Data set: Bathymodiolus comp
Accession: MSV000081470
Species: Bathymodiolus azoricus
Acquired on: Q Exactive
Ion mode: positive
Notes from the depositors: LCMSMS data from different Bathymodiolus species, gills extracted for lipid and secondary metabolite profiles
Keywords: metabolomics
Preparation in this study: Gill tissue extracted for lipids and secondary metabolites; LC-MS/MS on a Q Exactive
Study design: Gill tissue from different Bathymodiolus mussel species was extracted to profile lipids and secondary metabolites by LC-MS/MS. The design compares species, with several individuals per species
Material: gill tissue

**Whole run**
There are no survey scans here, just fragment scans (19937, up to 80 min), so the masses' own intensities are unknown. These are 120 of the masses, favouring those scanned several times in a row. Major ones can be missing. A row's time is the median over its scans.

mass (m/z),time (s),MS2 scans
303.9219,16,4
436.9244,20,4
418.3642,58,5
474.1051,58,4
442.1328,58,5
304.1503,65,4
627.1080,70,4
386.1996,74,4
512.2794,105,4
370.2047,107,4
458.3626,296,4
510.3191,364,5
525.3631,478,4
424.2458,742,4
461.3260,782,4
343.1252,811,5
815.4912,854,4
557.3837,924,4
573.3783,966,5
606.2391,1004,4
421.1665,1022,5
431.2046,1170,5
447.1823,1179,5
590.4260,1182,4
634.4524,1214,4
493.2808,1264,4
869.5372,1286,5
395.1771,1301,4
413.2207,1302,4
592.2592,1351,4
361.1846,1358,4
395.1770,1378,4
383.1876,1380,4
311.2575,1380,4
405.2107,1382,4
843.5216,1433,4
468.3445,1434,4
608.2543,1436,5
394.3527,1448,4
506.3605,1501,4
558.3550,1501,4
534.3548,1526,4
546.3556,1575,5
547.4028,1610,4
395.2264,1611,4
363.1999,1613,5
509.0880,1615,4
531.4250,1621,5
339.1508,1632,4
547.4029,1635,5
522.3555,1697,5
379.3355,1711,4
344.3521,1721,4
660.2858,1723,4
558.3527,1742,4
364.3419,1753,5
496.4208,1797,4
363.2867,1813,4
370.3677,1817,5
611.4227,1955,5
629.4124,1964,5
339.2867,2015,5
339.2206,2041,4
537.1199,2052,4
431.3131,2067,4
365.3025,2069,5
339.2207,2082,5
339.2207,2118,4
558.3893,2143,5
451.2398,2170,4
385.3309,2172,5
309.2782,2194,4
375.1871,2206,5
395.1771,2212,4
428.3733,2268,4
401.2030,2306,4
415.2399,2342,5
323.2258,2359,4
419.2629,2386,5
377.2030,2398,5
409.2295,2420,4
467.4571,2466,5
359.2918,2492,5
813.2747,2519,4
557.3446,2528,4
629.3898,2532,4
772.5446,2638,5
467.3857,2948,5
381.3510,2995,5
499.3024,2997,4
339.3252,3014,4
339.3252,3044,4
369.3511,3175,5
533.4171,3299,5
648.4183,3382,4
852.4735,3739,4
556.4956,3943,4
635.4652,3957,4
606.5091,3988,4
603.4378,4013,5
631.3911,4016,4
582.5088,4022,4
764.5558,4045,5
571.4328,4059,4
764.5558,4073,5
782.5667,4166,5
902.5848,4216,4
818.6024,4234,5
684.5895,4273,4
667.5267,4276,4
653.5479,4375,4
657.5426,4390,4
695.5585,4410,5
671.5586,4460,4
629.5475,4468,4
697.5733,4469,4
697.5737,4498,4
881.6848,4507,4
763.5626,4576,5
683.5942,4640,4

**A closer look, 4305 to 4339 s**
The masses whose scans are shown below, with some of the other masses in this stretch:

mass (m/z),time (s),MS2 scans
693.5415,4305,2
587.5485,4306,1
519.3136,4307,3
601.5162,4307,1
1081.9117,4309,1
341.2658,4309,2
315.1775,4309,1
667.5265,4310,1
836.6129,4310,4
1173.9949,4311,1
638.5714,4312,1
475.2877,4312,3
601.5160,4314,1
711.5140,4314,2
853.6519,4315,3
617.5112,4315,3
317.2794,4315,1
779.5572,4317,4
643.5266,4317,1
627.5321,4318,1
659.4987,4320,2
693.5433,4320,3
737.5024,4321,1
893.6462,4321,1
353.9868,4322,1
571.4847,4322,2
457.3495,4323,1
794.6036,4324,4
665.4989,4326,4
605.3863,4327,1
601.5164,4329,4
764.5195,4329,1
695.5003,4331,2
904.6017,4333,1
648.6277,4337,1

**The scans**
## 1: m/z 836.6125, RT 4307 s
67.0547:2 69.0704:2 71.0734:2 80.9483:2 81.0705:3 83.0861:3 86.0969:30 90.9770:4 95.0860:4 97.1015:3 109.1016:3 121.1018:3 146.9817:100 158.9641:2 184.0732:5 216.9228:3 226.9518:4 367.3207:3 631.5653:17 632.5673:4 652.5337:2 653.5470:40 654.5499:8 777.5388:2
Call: C46H88NNaO8P+; most likely C46H88NO8P as [M+Na]+. No structure assigned. Class: Glycerophospholipids.
Assigned peaks: 86.0969 C5H12N+ | 95.0860 C7H11+ | 146.9817 C2H5NaO4P+ | 631.5653 C39H76NaO4+

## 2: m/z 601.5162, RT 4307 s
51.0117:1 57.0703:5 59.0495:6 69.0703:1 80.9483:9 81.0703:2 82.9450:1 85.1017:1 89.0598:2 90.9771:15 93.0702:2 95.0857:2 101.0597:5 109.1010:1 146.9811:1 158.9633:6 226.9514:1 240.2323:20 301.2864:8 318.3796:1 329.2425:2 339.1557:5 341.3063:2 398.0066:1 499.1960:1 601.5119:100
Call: Small ions: 109.1010 C8H13+, 101.0597 C5H9O2+, 95.0857 C7H11+, 93.0702 C7H9+, 89.0598 C4H9O2+, 85.1017 C6H13+, 81.0703 C6H9+, 69.0703 C5H9+, 59.0495 C3H7O+, 57.0703 C4H9+.

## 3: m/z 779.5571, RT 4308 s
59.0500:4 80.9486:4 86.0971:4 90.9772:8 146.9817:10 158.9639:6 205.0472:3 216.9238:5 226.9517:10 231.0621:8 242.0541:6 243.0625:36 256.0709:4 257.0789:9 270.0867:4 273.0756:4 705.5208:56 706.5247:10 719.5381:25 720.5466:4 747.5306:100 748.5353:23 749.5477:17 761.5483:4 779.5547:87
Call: Losses from the precursor: CH2O to 749.5477, C2H4O2 to 719.5381.

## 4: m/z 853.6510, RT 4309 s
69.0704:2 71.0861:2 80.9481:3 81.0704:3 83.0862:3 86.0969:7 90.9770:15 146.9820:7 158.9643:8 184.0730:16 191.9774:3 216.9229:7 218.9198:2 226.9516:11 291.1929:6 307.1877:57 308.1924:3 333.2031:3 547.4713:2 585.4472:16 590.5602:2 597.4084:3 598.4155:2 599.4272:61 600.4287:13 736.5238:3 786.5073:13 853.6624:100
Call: Small ions: 86.0969 C5H12N+, 83.0862 C6H11+.

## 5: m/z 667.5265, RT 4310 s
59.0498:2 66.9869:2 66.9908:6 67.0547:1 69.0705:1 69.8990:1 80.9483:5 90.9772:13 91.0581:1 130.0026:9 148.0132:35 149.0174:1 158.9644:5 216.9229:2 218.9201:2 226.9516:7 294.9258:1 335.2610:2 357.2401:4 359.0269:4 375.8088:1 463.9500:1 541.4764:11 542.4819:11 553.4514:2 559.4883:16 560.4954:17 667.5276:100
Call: Best ion formula, uncertain: C41H72NaO5+.
Assigned peaks: 59.0498 C3H7O+ | 148.0132 C6H5NaO3+• | 357.2401 C21H34NaO3+ | 667.5276 precursor

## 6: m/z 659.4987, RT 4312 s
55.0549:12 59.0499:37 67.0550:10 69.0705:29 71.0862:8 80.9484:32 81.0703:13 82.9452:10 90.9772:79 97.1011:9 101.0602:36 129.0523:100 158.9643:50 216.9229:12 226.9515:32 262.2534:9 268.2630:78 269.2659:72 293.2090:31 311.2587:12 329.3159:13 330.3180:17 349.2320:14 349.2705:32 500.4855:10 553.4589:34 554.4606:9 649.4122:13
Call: Best ion formula, uncertain: C39H72KO5+. Another ion of the same compound would help confirm this.

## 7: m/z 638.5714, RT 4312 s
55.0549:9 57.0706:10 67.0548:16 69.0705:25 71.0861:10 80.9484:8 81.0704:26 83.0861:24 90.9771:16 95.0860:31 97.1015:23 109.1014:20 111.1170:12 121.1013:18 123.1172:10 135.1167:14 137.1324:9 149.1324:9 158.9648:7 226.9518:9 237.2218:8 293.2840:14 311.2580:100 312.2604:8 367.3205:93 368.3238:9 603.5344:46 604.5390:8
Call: diacylglycerol; DG 16:1_20:1; C39H72O5; [M+NH4]+.
Assigned peaks: 55.0549 C4H7+ | 57.0706 C4H9+ | 67.0548 C5H7+ | 69.0705 C5H9+ | 71.0861 C5H11+ | 81.0704 C6H9+ | 83.0861 C6H11+ | 95.0860 C7H11+ | 97.1015 C7H13+ | 109.1014 C8H13+ | 111.1170 C8H15+ | 121.1013 C9H13+ | 123.1172 C9H15+ | 135.1167 C10H15+ | 137.1324 C10H17+ | 149.1324 C11H17+ | 237.2218 C16H29O+ | 293.2840 C20H37O+ | 311.2580 C19H35O3+ | 367.3205 C23H43O3+ | 603.5344 C39H71O4+ loss of H2O + NH3

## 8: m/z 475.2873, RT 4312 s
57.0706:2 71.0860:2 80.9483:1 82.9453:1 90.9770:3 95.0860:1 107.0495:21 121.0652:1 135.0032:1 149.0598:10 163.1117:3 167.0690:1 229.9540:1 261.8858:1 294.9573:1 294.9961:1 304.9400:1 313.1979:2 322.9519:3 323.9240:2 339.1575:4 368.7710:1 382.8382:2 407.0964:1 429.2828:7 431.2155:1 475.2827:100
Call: Losses from the precursor: CH2O2 to 429.2828. Small ions: 107.0495 C7H7O+, 71.0860 C5H11+, 57.0706 C4H9+. Formula candidates: C28H43O4S+ 0.34.

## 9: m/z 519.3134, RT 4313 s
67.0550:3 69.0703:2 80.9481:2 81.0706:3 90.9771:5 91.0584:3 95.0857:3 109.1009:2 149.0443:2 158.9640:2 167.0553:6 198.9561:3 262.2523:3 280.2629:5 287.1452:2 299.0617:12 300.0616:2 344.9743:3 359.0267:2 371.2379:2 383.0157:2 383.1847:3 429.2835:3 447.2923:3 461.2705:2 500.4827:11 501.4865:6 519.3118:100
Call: Small ions: 109.1009 C8H13+, 95.0857 C7H11+, 81.0706 C6H9+, 69.0703 C5H9+, 67.0550 C5H7+.

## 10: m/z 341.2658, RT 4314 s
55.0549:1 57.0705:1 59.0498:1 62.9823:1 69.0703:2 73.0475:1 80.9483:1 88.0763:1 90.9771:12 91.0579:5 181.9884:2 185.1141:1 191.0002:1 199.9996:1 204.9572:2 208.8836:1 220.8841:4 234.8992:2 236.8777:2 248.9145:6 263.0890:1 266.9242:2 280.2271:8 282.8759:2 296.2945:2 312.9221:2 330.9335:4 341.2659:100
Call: Small ions: 88.0763 C4H10NO+, 69.0703 C5H9+, 59.0498 C3H7O+, 57.0705 C4H9+, 55.0549 C4H7+.

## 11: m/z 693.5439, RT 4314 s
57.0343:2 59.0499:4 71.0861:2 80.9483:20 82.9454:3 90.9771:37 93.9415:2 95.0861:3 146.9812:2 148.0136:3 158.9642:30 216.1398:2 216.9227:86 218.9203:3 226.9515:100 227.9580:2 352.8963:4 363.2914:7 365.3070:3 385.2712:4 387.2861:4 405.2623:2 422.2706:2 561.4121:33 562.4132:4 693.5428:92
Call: Likely inorganic or metal-containing ion.

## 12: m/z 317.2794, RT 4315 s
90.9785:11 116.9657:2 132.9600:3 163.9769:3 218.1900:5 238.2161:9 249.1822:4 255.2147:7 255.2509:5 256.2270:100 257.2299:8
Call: Best ion formula, uncertain: C17H37N2O3+.
Assigned peaks: 218.1900 C15H24N+ | 256.2270 C15H30NO2+ loss of C2H7NO
Candidates for C17H36N2O3 [M+H]+, with the chance of each: C[N+](C)([O-])CCCNC(=O)CCCCCCCCCCCO (in silico), p=7% | CCCCCCCCCC(O)CC(=O)NCCC[N+](C)(C)[O-] (in silico), p=3% | none of these, p=90%

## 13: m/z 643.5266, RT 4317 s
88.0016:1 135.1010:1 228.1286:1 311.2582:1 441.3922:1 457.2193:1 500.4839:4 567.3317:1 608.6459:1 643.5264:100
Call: Elutes with scan 7, and together they fit one molecule, C39H72O5, as [M+NH4]+ there and [M+Na]+ here. So this ion is probably C39H72NaO5+.

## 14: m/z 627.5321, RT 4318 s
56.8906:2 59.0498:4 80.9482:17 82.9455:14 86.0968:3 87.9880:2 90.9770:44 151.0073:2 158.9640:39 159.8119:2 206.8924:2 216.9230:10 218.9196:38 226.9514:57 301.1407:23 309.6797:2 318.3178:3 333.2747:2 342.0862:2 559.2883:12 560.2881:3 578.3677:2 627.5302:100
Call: Likely inorganic or metal-containing ion.

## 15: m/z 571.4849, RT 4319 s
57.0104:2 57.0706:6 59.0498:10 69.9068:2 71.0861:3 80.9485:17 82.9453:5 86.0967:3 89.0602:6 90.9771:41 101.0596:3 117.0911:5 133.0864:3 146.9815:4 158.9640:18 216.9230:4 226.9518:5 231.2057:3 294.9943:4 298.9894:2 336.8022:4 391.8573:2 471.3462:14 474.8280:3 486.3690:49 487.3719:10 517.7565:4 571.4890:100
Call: Small ions: 133.0864 C6H13O3+, 117.0911 C6H13O2+, 101.0596 C5H9O2+, 89.0602 C4H9O2+, 86.0967 C5H12N+, 71.0861 C5H11+, 59.0498 C3H7O+, 57.0706 C4H9+.

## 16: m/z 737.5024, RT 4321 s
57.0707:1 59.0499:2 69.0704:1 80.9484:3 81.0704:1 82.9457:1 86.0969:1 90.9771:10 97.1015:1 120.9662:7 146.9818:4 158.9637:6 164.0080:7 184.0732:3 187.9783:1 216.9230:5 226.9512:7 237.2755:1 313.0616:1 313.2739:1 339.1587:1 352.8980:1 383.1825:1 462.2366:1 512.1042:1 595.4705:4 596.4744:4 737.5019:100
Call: Small ions: 97.1015 C7H13+, 86.0969 C5H12N+, 81.0704 C6H9+, 69.0704 C5H9+, 59.0499 C3H7O+, 57.0707 C4H9+.

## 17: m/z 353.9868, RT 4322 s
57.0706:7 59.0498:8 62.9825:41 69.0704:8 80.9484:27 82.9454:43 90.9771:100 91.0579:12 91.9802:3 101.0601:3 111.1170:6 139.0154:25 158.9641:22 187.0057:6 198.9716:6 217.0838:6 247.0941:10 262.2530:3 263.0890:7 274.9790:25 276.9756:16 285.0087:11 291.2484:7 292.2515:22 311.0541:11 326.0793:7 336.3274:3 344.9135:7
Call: Likely inorganic or metal-containing ion.

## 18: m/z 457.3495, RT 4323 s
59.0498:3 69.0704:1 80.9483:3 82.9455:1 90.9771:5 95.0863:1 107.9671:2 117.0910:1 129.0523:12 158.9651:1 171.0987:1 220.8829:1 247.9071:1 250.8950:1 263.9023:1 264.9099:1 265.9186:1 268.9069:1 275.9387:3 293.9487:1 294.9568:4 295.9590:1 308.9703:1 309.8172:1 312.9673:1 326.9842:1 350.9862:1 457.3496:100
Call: Small ions: 117.0910 C6H13O2+, 95.0863 C7H11+, 69.0704 C5H9+, 59.0498 C3H7O+.

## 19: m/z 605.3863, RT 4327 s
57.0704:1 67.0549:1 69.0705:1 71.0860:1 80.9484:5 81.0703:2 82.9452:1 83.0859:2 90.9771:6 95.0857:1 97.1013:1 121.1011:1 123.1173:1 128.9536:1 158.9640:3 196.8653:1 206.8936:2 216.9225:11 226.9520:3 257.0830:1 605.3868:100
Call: Small ions: 123.1173 C9H15+, 121.1011 C9H13+, 97.1013 C7H13+, 95.0857 C7H11+, 83.0859 C6H11+, 81.0703 C6H9+, 69.0705 C5H9+, 67.0549 C5H7+, 57.0704 C4H9+.

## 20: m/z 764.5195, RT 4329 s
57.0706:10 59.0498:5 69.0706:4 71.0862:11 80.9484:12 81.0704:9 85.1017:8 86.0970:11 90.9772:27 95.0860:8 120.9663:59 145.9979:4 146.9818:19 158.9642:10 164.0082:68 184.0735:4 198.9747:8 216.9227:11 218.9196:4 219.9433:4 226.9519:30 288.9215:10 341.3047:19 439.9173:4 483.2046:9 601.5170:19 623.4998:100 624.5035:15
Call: Best ion formula, uncertain: C41H76NNaO8P+.

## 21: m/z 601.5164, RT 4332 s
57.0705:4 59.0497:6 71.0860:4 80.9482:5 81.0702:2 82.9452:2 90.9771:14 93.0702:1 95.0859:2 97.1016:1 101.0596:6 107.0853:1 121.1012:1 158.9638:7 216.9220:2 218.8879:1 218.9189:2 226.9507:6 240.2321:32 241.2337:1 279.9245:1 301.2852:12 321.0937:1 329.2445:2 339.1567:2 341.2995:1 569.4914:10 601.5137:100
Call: Losses from the precursor: CH4O to 569.4914. Small ions: 101.0596 C5H9O2+, 95.0859 C7H11+, 81.0702 C6H9+, 71.0860 C5H11+, 59.0497 C3H7O+, 57.0705 C4H9+.

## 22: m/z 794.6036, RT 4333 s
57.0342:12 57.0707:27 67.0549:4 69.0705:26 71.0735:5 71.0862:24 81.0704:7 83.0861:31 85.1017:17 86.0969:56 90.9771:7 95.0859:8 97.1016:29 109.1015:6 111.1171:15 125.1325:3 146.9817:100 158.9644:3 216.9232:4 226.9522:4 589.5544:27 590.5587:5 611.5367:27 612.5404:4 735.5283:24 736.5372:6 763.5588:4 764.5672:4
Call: Best ion formula, uncertain: C46H85NO7P+. This spectrum alone may not be enough to confirm it.
Assigned peaks: 57.0342 C3H5O+ | 57.0707 C4H9+ | 69.0705 C5H9+ | 71.0862 C5H11+ | 81.0704 C6H9+ | 83.0861 C6H11+ | 85.1017 C6H13+ | 86.0969 C5H12N+ | 95.0859 C7H11+ | 97.1016 C7H13+ | 109.1015 C8H13+ | 111.1171 C8H15+

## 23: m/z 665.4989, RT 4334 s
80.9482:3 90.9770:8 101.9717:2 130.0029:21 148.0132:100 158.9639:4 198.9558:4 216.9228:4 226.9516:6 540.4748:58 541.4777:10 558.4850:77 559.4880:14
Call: C36H71N2NaO5P+; most likely C36H71N2O5P as [M+Na]+. No structure assigned. Another ion of the same compound would help confirm this.
Assigned peaks: 148.0132 C2H8NNaO3P+ | 540.4748 C34H63NNaO2+

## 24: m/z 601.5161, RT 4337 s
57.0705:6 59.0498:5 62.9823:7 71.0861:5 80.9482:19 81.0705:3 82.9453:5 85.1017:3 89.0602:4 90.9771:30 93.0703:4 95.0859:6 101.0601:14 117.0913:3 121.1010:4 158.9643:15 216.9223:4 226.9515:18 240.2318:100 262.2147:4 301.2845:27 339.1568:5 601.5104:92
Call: Small ions: 101.0601 C5H9O2+, 95.0859 C7H11+, 57.0705 C4H9+.

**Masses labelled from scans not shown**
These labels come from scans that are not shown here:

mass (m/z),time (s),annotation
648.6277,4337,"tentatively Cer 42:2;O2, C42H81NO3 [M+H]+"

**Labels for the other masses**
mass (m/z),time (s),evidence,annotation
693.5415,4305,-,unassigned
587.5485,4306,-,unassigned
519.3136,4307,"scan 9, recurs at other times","unassigned (perhaps background, or a peak's tail)"
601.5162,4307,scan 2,unassigned
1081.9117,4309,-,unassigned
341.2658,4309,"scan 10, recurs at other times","unassigned (perhaps background, or a peak's tail)"
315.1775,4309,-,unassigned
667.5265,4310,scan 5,tentatively C41H72NaO5+
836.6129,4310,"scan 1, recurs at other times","probably C46H88NO8P [M+Na]+ (perhaps background, or a peak's tail)"
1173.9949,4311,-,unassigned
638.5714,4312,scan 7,"DG 16:1_20:1, C39H72O5 [M+NH4]+"
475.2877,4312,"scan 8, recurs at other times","unassigned (perhaps background, or a peak's tail)"
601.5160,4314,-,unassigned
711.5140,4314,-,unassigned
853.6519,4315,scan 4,unassigned
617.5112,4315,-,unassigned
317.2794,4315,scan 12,tentatively C17H37N2O3+
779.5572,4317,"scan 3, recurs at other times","unassigned (perhaps background, or a peak's tail)"
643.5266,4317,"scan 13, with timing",probably [M+Na]+ of the molecule that gives 638.5714 (DG 16:1_20:1)
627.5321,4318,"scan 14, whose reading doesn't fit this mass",unassigned
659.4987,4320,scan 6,tentatively C39H72KO5+
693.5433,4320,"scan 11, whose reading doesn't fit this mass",unassigned
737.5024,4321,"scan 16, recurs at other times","unassigned (perhaps background, or a peak's tail)"
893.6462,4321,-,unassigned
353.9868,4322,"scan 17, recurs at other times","probably an inorganic or metal-containing ion (perhaps background, or a peak's tail)"
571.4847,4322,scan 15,unassigned
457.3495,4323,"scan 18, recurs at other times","unassigned (perhaps background, or a peak's tail)"
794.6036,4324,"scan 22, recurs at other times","tentatively C46H85NO7P+ (perhaps background, or a peak's tail)"
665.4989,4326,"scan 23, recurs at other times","probably C36H71N2O5P [M+Na]+ (perhaps background, or a peak's tail)"
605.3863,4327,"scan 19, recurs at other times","unassigned (perhaps background, or a peak's tail)"
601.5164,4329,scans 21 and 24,unassigned
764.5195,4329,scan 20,tentatively C41H76NNaO8P+
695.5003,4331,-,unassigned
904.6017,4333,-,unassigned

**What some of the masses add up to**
- At 4312 s, 2 masses probably come from one molecule, DG 16:1_20:1 (C39H72O5): 638.5714 [M+NH4]+ and 643.5266 [M+Na]+.